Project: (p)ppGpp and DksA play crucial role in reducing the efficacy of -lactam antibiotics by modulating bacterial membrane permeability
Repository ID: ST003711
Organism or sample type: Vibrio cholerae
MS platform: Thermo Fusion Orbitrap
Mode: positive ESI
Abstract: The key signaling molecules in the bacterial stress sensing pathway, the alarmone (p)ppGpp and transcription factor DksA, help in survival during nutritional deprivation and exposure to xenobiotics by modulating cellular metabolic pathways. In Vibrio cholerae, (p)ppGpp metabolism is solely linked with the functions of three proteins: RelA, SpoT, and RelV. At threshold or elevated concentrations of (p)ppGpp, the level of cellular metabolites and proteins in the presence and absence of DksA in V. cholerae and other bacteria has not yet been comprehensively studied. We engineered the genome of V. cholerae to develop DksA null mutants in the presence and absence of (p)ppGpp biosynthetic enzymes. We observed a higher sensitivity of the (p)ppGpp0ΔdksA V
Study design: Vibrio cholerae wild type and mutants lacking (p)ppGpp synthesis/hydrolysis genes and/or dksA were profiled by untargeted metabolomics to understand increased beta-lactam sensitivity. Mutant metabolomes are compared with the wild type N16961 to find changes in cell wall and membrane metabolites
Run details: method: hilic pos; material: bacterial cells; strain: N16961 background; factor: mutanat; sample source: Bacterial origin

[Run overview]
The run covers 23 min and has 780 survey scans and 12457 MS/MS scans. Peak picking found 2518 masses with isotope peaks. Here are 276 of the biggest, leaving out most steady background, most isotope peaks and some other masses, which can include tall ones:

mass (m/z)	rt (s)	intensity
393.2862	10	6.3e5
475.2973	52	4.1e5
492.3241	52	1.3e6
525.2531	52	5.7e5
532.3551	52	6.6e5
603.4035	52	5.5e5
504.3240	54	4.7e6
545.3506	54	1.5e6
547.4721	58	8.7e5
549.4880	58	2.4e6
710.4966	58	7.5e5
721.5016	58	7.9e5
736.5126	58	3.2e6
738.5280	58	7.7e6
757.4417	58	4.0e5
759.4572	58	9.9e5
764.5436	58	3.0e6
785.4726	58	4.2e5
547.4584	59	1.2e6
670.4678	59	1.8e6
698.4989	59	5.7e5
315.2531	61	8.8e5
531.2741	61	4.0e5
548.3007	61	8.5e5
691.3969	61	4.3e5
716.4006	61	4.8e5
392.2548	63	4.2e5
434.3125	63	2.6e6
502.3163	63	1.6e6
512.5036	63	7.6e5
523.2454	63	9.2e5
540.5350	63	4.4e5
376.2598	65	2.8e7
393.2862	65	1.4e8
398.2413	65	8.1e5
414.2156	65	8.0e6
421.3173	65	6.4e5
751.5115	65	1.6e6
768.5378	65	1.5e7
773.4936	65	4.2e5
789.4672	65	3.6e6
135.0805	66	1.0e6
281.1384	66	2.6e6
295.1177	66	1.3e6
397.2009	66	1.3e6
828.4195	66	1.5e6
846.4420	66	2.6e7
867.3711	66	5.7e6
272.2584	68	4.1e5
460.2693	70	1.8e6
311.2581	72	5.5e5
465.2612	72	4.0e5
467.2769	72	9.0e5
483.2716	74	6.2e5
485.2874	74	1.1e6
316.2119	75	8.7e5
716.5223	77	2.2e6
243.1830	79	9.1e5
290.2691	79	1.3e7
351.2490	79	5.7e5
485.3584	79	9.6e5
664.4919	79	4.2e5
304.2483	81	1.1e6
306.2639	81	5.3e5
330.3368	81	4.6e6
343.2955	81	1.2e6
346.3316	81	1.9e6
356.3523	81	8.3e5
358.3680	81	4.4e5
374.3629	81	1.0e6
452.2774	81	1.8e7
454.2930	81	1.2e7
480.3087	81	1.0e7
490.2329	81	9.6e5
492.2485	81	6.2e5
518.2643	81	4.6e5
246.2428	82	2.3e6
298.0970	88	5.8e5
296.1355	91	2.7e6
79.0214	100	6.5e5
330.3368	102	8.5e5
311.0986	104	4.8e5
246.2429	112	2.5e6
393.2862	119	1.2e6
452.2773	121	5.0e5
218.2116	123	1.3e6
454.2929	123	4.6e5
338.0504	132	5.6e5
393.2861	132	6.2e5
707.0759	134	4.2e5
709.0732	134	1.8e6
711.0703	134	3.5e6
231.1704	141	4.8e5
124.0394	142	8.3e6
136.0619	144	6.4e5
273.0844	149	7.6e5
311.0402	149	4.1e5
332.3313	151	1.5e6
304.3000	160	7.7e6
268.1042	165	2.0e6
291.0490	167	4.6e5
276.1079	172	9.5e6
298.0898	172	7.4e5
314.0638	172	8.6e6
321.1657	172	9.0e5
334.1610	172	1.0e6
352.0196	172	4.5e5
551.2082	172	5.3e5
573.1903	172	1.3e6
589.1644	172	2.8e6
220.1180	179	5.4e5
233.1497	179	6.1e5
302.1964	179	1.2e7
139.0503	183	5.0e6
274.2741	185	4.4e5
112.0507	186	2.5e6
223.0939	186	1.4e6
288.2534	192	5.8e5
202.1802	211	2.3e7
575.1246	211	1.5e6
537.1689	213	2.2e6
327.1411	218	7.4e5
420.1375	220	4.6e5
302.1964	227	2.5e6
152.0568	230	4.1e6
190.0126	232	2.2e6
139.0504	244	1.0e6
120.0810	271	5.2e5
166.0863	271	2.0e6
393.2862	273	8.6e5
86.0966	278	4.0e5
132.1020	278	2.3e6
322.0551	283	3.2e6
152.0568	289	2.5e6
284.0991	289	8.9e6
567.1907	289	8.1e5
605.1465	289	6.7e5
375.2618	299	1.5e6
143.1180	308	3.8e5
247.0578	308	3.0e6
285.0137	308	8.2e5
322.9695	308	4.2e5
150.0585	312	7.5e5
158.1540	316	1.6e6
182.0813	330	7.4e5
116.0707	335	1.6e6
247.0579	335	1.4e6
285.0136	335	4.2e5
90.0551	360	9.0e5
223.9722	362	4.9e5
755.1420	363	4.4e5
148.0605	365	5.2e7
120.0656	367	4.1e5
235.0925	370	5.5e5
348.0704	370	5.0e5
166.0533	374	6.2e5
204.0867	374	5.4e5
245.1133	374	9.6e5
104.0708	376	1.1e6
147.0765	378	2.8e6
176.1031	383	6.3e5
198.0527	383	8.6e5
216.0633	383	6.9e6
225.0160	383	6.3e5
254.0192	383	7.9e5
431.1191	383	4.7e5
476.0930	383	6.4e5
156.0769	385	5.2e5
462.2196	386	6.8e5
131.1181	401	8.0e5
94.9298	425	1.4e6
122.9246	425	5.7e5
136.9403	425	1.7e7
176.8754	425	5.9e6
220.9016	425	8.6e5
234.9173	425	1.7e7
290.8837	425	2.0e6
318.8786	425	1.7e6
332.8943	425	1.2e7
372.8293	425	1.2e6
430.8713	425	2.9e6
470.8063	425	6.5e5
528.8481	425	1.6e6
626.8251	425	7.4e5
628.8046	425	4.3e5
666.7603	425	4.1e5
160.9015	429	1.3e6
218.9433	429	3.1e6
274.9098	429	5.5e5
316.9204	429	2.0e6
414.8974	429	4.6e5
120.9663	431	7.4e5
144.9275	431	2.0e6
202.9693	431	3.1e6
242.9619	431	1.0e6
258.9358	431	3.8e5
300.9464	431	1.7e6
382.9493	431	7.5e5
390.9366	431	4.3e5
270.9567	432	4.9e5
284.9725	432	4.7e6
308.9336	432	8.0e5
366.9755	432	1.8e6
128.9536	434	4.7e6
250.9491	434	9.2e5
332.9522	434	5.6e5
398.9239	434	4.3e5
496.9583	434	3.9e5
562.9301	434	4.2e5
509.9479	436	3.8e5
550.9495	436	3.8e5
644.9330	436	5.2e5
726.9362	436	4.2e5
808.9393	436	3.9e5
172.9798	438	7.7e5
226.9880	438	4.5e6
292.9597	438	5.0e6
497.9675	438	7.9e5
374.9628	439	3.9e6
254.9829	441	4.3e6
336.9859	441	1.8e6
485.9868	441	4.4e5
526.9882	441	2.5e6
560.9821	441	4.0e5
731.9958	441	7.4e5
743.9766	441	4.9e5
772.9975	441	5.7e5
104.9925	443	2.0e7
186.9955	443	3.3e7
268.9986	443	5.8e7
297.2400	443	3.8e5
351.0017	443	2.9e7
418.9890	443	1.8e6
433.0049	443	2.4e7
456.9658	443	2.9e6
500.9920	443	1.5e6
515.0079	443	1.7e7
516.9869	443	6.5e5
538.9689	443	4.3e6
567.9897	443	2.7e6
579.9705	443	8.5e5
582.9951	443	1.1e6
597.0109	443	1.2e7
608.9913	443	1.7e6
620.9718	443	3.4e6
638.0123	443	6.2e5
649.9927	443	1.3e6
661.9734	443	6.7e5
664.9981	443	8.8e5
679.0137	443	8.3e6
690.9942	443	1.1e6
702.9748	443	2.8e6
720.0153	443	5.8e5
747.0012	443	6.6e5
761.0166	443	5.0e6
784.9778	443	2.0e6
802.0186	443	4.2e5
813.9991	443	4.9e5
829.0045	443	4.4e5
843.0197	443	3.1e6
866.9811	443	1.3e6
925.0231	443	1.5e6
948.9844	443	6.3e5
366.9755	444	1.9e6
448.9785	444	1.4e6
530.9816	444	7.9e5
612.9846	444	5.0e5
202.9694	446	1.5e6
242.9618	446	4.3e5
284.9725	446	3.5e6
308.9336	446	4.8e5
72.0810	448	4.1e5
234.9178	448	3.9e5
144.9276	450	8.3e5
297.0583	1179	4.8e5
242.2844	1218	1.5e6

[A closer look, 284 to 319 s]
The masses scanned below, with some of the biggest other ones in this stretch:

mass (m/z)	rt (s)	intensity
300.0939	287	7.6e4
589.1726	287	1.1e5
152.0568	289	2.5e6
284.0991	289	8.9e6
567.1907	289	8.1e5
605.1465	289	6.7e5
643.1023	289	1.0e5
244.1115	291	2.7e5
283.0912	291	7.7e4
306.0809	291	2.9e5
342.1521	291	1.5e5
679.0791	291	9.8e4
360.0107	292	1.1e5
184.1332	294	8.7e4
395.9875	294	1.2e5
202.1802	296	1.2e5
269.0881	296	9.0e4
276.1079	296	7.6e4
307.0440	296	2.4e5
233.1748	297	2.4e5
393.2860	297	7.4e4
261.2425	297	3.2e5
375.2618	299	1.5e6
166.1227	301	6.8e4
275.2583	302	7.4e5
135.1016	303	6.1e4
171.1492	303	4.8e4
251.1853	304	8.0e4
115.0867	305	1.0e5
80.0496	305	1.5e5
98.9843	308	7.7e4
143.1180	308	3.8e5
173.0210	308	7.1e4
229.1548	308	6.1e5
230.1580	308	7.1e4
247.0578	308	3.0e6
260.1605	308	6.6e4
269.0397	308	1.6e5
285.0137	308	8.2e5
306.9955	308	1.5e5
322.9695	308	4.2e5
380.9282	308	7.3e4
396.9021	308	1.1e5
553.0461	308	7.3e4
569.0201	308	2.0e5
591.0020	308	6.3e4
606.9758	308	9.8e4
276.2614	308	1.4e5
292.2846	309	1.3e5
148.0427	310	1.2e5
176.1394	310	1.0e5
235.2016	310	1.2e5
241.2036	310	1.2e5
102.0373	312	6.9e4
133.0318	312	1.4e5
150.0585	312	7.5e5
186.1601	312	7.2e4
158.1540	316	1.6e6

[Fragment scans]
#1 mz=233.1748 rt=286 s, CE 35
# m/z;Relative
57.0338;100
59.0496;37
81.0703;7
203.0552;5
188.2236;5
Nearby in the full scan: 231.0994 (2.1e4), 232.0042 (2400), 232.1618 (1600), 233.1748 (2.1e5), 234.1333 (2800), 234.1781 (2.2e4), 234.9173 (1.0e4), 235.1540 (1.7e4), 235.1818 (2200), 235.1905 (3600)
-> Ion formula C12H25O4+; adduct and structure open.
Peaks: 57.0338 C3H5O+; 59.0496 C3H7O+; 81.0703 C6H9+
Possible structures (probability): C=CCOCC(C)OCC(C)OCC(C)O as [M+H]+ 0.05; Tetrapropylene glycol, CC(O)COC(C)COC(C)COC(C)CO as [M+H-H2O]+ 0.05; not listed 0.90

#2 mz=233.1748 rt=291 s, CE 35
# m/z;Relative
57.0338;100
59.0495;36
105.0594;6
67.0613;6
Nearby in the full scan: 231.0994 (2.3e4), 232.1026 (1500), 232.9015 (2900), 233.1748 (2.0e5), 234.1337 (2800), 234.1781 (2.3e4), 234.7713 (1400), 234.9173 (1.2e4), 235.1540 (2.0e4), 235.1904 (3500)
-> Ion formula C12H25O4+; adduct and structure open.
Peaks: 57.0338 C3H5O+; 59.0495 C3H7O+
Possible structures (probability): CC=COC(C)COCC(C)OCC(C)O as [M+H]+ (in silico) 0.07; Tetrapropylene glycol, CC(O)COC(C)COC(C)COC(C)CO as [M+H-H2O]+ 0.05; CC=COCC(C)OCC(C)OCC(C)O as [M+H]+ 0.05; 3-[3-(3-prop-2-enoxypropoxy)propoxy]propan-1-ol, C=CCOCCCOCCCOCCCO as [M+H]+ 0.04; not listed 0.79

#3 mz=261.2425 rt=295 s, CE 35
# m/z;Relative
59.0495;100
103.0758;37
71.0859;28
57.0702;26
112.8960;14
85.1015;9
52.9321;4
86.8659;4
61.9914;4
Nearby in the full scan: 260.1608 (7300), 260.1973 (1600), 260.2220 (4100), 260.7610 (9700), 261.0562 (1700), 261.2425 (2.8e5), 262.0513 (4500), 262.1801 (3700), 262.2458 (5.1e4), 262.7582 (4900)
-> Likely formula C15H32O3 ([M+H]+, ion C15H33O3+). Class: Organooxygen compounds.
Peaks: 57.0702 C4H9+; 59.0495 C3H7O+; 71.0859 C5H11+; 85.1015 C6H13+; 103.0758 C5H11O2+
Possible structures for C15H32O3 [M+H]+ (probability): 1-[2-(2-methoxyethoxy)ethoxy]decane, CCCCCCCCCCOCCOCCOC 0.45; not listed 0.55

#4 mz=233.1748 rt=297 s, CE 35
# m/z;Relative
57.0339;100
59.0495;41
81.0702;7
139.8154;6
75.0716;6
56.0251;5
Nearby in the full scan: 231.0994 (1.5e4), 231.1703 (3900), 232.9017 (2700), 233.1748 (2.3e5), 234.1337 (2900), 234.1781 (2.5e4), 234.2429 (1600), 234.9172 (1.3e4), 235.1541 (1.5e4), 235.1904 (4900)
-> Ion formula C12H25O4+; adduct and structure open.
Peaks: 57.0339 C3H5O+; 59.0495 C3H7O+; 81.0702 C6H9+
Possible structures (probability): C=CCOCC(C)OCC(C)OCC(C)O as [M+H]+ 0.05; Tetrapropylene glycol, CC(O)COC(C)COC(C)COC(C)CO as [M+H-H2O]+ 0.05; not listed 0.90

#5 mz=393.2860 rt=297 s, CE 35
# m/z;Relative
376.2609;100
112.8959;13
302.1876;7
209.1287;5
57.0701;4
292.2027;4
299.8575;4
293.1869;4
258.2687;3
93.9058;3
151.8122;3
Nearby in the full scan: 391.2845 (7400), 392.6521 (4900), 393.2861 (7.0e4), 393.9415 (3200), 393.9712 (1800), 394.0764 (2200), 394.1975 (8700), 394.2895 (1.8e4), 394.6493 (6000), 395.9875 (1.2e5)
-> [M+NH4]+ of C21H33N3O3; a weak lead is CC(C)(C)C(=O)Nc1cc(NC(=O)C(C)(C)C)cc(NC(=O)C(C)(C)C)c1 or something close to it. Class: Benzene and substituted derivatives.
Peaks: 57.0701 C4H9+; 209.1287 C11H17N2O2+; 292.2027 C16H26N3O2+; 376.2609 C21H34N3O3+ loss of NH3
Possible structures for C21H33N3O3 [M+NH4]+ (probability): CC(C)(C)C(=O)Nc1cc(NC(=O)C(C)(C)C)cc(NC(=O)C(C)(C)C)c1 0.36; not listed 0.64

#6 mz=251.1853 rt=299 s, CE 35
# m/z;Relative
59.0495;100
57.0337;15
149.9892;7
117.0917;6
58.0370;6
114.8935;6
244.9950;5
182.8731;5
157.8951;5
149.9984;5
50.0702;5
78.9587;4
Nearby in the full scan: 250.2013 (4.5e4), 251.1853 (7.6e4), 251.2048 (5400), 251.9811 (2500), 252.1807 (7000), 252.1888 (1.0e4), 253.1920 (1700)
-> [M+H]+ of C12H26O5; best candidate, uncertain: Tetrapropylene glycol, CC(O)COC(C)COC(C)COC(C)CO. This scan alone may not settle the call.
Peaks: 57.0337 C3H5O+; 59.0495 C3H7O+; 117.0917 C6H13O2+
Possible structures for C12H26O5 [M+H]+ (probability): Tetrapropylene glycol, CC(O)COC(C)COC(C)COC(C)CO 0.59; CC(O)COC(C)COCC(C)OCC(C)O 0.06; not listed 0.35

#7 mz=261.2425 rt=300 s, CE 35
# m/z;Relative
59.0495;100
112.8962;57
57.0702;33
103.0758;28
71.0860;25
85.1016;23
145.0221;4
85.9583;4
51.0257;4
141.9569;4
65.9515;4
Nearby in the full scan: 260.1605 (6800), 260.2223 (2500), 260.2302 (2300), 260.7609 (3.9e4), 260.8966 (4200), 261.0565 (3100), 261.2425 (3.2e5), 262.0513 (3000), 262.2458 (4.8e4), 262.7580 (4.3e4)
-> Likely formula C15H32O3 ([M+H]+, ion C15H33O3+). Class: Organooxygen compounds.
Peaks: 57.0702 C4H9+; 59.0495 C3H7O+; 71.0860 C5H11+; 85.1016 C6H13+; 103.0758 C5H11O2+
Possible structures for C15H32O3 [M+H]+ (probability): 1-[2-(2-methoxyethoxy)ethoxy]decane, CCCCCCCCCCOCCOCCOC 0.45; not listed 0.55

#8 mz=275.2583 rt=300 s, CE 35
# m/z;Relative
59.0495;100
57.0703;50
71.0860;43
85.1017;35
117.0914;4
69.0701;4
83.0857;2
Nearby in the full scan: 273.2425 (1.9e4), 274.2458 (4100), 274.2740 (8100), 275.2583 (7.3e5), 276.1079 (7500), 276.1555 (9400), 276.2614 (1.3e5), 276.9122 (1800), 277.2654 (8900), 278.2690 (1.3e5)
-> Likely formula C16H34O3 ([M+H]+, ion C16H35O3+).
Peaks: 57.0703 C4H9+; 59.0495 C3H7O+; 69.0701 C5H9+; 71.0860 C5H11+; 85.1017 C6H13+; 117.0914 C6H13O2+
Possible structures for C16H34O3 [M+H]+ (probability): 1-(1-decoxypropan-2-yloxy)propan-2-ol, CCCCCCCCCCOCC(C)OCC(C)O 0.11; CC(C)CCCC(C)CCOCC(C)OCC(C)O (in silico) 0.08; not listed 0.81

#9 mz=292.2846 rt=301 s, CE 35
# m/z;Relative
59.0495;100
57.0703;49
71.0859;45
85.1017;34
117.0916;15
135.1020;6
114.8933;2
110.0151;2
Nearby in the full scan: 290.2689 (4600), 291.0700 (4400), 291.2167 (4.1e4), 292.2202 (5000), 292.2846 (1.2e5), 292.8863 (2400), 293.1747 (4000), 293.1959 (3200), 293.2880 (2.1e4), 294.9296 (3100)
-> Likely formula C16H34O3 ([M+NH4]+, ion C16H38NO3+).
Peaks: 57.0703 C4H9+; 59.0495 C3H7O+; 71.0859 C5H11+; 85.1017 C6H13+; 117.0916 C6H13O2+; 135.1020 C6H15O3+

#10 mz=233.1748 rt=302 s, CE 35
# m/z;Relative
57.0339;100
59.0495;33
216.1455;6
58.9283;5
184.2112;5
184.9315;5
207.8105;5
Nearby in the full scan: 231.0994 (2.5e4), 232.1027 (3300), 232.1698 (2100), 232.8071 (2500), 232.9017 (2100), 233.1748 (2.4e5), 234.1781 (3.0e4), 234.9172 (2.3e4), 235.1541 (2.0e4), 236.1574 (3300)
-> Ion formula C12H25O4+; adduct and structure open.
Peaks: 57.0339 C3H5O+; 59.0495 C3H7O+

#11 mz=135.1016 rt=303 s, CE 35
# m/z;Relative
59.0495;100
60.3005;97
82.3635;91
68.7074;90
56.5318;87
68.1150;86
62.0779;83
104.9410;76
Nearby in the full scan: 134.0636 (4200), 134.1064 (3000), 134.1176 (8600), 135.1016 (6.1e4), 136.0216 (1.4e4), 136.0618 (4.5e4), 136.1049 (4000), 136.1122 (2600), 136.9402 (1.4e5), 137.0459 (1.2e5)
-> Likely formula C6H14O3 ([M+H]+, ion C6H15O3+). Much of the strong signal is not assigned to this ion.

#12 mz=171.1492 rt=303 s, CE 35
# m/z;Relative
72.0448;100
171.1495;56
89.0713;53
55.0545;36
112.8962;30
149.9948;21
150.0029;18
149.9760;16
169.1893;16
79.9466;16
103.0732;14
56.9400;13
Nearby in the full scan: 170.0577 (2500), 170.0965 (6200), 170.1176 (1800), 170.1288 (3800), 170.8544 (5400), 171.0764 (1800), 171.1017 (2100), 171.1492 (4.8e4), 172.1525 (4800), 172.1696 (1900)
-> [M+H]+ of C9H18N2O; best candidate, uncertain: 3-Cyclohexyl-1,1-dimethylurea, CN(C)C(=O)NC1CCCCC1. This scan alone may not settle the call.
Peaks: 55.0545 C4H7+; 72.0448 C3H6NO+ loss of C6H13N; 89.0713 C3H9N2O+ loss of C6H10; 171.1495 precursor
Possible structures for C9H18N2O [M+H]+ (probability): 3-Cyclohexyl-1,1-dimethylurea, CN(C)C(=O)NC1CCCCC1 0.51; N,N,4,4,6-pentamethyl-5,6-dihydro-1,3-oxazin-2-amine, CC1CC(C)(C)N=C(N(C)C)O1 0.06; not listed 0.43

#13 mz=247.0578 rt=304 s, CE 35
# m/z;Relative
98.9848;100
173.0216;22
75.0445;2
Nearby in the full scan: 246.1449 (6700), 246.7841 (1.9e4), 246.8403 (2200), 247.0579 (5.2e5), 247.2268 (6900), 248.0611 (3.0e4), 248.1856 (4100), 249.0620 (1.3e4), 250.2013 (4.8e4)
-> [M+H]+ of C6H15O8P, probably glycero-3-phospho-(1'-glycerol), O=P(O)(OCC(O)CO)OCC(O)CO.
Peaks: 98.9848 H4O4P+; 173.0216 C3H10O6P+ loss of C3H6O2
Possible structures for C6H15O8P [M+H]+ (probability): glycero-3-phospho-(1'-glycerol), O=P(O)(OCC(O)CO)OCC(O)CO 0.72; O=P(O)(OCC(O)CO)OC(CO)CO 0.04; not listed 0.24

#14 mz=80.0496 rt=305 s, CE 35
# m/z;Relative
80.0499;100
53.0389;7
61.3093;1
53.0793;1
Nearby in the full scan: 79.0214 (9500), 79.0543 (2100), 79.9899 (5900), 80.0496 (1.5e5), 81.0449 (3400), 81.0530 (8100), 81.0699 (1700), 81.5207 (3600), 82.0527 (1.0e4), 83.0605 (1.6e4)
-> Ion formula C5H6N+; adduct and structure open.
Peaks: 53.0389 C4H5+ loss of HCN; 80.0499 precursor

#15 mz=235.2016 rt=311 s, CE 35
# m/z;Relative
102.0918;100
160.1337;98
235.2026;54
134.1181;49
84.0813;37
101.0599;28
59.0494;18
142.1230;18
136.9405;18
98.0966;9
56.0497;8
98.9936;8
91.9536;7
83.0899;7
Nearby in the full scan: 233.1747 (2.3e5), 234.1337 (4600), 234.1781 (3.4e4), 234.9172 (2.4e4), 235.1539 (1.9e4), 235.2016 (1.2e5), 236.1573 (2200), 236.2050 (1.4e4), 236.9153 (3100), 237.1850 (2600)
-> [M+H]+ of C11H26N2O3; best candidate, uncertain: 1-[2-[bis(2-hydroxypropyl)amino]ethylamino]propan-2-ol, CC(O)CNCCN(CC(C)O)CC(C)O.
Peaks: 56.0497 C3H6N+; 59.0494 C3H7O+; 84.0813 C5H10N+; 98.0966 C6H12N+; 101.0599 C5H9O2+; 102.0918 C5H12NO+; 134.1181 C6H16NO2+; 142.1230 C8H16NO+; 160.1337 C8H18NO2+ loss of C3H9NO; 235.2026 precursor
Possible structures for C11H26N2O3 [M+H]+ (probability): 1-[2-[bis(2-hydroxypropyl)amino]ethylamino]propan-2-ol, CC(O)CNCCN(CC(C)O)CC(C)O 0.59; not listed 0.41

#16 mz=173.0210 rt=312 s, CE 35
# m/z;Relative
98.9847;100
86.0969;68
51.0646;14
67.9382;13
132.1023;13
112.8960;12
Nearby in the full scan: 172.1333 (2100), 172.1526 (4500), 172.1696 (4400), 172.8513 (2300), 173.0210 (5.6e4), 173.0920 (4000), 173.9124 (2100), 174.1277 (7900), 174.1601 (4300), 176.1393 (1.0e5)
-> Appears at about the same time as scan 13, whose fragments include this mass, so it may be a piece broken off in the ion source. From this scan alone: Unknown.

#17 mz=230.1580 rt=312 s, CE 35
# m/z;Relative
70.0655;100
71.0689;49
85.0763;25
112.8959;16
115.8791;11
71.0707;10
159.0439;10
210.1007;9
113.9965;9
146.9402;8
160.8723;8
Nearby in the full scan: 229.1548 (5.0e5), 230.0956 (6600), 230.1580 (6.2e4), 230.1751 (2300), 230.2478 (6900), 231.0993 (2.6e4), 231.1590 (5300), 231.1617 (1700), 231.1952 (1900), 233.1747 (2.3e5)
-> Ion formula C11H21N2O3+; adduct and structure open. What was isolated is the M+1 isotope of that ion.

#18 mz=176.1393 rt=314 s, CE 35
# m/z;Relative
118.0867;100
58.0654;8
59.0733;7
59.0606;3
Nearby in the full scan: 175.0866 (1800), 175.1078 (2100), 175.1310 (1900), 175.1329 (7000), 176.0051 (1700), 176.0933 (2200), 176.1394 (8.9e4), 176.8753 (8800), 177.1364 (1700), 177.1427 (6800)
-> Tentative composition C7H18N3O2+.
Peaks: 58.0654 C3H8N+; 118.0867 C5H12NO2+ loss of C2H6N2

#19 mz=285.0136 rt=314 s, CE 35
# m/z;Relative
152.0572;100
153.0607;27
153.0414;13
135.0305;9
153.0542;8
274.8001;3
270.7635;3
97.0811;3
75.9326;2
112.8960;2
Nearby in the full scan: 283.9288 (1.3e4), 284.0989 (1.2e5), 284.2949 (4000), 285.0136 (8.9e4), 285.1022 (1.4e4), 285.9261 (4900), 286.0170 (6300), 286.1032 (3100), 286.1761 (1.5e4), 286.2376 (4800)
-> Appears at about the same time as scan 13, and together they fit one molecule, C6H15O8P, as [M+H]+ there and [M+K]+ here. The ion is then C6H15KO8P+.

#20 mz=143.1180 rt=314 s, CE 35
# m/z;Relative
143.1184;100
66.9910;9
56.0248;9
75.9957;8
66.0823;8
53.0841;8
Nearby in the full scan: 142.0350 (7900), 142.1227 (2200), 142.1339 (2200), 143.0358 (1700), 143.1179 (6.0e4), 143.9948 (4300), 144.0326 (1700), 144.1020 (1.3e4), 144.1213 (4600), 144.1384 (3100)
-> Tentative composition C7H15N2O+.

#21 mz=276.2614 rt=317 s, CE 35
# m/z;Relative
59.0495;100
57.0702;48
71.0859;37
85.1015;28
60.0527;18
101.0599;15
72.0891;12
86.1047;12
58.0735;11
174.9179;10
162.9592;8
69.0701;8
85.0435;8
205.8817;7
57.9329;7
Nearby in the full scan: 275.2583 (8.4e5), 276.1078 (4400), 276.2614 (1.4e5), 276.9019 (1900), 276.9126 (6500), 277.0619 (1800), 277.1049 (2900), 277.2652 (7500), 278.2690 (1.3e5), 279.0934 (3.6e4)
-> Likely formula C16H34O3 ([M+H]+, ion C16H35O3+). What was isolated is the M+1 isotope of that ion.

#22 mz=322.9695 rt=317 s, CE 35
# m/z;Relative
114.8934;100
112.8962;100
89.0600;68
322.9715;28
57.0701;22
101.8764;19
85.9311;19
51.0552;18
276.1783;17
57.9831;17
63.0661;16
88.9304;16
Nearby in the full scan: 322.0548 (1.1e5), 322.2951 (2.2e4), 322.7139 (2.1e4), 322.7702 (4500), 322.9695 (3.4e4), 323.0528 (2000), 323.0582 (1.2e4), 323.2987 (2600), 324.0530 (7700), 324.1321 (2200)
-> Likely inorganic or metal-containing ion. The spectrum may be mixed.

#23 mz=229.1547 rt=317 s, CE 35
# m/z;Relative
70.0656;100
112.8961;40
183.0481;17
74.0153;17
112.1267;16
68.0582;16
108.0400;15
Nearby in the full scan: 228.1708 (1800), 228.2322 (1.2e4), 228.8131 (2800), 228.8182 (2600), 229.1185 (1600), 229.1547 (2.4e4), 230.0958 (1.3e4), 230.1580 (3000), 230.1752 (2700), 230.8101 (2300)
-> Ion formula C11H21N2O3+; adduct and structure open. This scan alone may not settle the call.
Peaks: 70.0656 C4H8N+
Possible structures for C11H20N2O3 [M+H]+ (probability): Pro-ile, CCC(C)C(NC(=O)C1CCCN1)C(=O)O 0.20; not listed 0.80

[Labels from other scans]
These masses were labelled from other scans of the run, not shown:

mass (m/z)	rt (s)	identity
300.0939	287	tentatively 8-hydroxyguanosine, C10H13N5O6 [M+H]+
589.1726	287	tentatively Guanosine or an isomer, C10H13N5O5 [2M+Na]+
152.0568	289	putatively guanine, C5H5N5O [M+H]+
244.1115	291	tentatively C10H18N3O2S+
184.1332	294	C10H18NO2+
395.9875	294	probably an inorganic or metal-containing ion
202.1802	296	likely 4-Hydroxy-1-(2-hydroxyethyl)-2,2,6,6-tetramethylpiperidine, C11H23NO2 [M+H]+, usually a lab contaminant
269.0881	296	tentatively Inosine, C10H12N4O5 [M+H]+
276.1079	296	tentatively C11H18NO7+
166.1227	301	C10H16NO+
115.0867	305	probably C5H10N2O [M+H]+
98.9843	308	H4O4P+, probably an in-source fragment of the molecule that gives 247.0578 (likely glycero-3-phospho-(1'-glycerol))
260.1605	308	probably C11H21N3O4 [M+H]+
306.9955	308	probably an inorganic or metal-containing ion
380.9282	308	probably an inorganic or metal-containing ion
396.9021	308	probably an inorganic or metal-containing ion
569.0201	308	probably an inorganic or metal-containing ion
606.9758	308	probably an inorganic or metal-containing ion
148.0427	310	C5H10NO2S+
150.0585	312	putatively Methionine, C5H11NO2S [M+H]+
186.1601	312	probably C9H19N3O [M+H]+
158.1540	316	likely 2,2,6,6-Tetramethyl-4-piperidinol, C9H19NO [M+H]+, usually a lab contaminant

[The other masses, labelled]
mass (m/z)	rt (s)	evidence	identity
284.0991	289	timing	probably [M+H]+ of the molecule that gives 589.1726 (tentatively Guanosine or an isomer)
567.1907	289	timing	probably [2M+H]+ of the molecule that gives 589.1726 (tentatively Guanosine or an isomer)
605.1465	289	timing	probably [2M+K]+ of the molecule that gives 589.1726 (tentatively Guanosine or an isomer)
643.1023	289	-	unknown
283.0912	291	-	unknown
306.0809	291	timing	probably [M+Na]+ of the molecule that gives 589.1726 (tentatively Guanosine or an isomer)
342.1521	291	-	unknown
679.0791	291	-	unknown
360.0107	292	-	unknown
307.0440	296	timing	probably [M+K]+ of the molecule that gives 269.0881 (tentatively Inosine)
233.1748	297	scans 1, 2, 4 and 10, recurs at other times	C12H25O4+ (perhaps background, or a peak's tail)
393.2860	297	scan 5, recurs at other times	tentatively CC(C)(C)C(=O)Nc1cc(NC(=O)C(C)(C)C)cc(NC(=O)C(C)(C)C)c1 or an isomer, C21H33N3O3 [M+NH4]+, usually a lab contaminant (perhaps background, or a peak's tail)
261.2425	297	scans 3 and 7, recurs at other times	probably C15H32O3 [M+H]+ (perhaps background, or a peak's tail)
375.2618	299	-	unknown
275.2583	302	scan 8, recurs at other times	probably C16H34O3 [M+H]+ (perhaps background, or a peak's tail)
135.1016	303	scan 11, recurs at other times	probably C6H14O3 [M+H]+ (the spectrum may be mixed) (perhaps background, or a peak's tail)
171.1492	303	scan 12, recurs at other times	tentatively 3-Cyclohexyl-1,1-dimethylurea, C9H18N2O [M+H]+ (perhaps background, or a peak's tail)
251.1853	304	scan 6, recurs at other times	tentatively Tetrapropylene glycol, C12H26O5 [M+H]+, usually a lab contaminant (perhaps background, or a peak's tail)
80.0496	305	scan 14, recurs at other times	C5H6N+ (perhaps background, or a peak's tail)
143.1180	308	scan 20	tentatively C7H15N2O+
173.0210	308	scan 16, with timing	probably an in-source fragment of the molecule that gives 247.0578 (likely glycero-3-phospho-(1'-glycerol))
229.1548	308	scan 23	probably C11H21N2O3+
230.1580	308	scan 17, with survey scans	probably an isotope peak of 229.1548
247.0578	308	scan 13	likely glycero-3-phospho-(1'-glycerol), C6H15O8P [M+H]+
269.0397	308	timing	probably [M+Na]+ of the molecule that gives 247.0578 (likely glycero-3-phospho-(1'-glycerol))
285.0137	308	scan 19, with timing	probably [M+K]+ of the molecule that gives 247.0578 (likely glycero-3-phospho-(1'-glycerol))
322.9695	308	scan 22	probably an inorganic or metal-containing ion
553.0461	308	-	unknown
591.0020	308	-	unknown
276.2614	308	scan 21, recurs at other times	perhaps an isotope peak of C16H35O3+ (perhaps background, or a peak's tail)
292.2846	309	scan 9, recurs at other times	probably C16H34O3 [M+NH4]+ (perhaps background, or a peak's tail)
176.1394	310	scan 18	tentatively C7H18N3O2+
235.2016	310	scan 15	tentatively 1-[2-[bis(2-hydroxypropyl)amino]ethylamino]propan-2-ol, C11H26N2O3 [M+H]+, usually a lab contaminant
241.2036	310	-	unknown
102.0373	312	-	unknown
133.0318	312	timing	probably [M+H-NH3]+ of the molecule that gives 150.0585 (putatively Methionine)

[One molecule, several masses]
- At 287 s, 5 masses probably come from one molecule, tentatively Guanosine or an isomer (C10H13N5O5): 589.1726 [2M+Na]+, 284.0991 [M+H]+, 306.0809 [M+Na]+, 567.1907 [2M+H]+ and 605.1465 [2M+K]+.
- At 296 s, 2 masses probably come from one molecule, tentatively Inosine (C10H12N4O5): 269.0881 [M+H]+ and 307.0440 [M+K]+.
- At 308 s, 5 masses probably come from one molecule, likely glycero-3-phospho-(1'-glycerol) (C6H15O8P): 247.0578 [M+H]+, 269.0397 [M+Na]+, 285.0137 [M+K]+, 98.9843 fragment and 173.0210 fragment.
- At 312 s, 2 masses probably come from one molecule, putatively Methionine (C5H11NO2S): 150.0585 [M+H]+ and 133.0318 [M+H-NH3]+.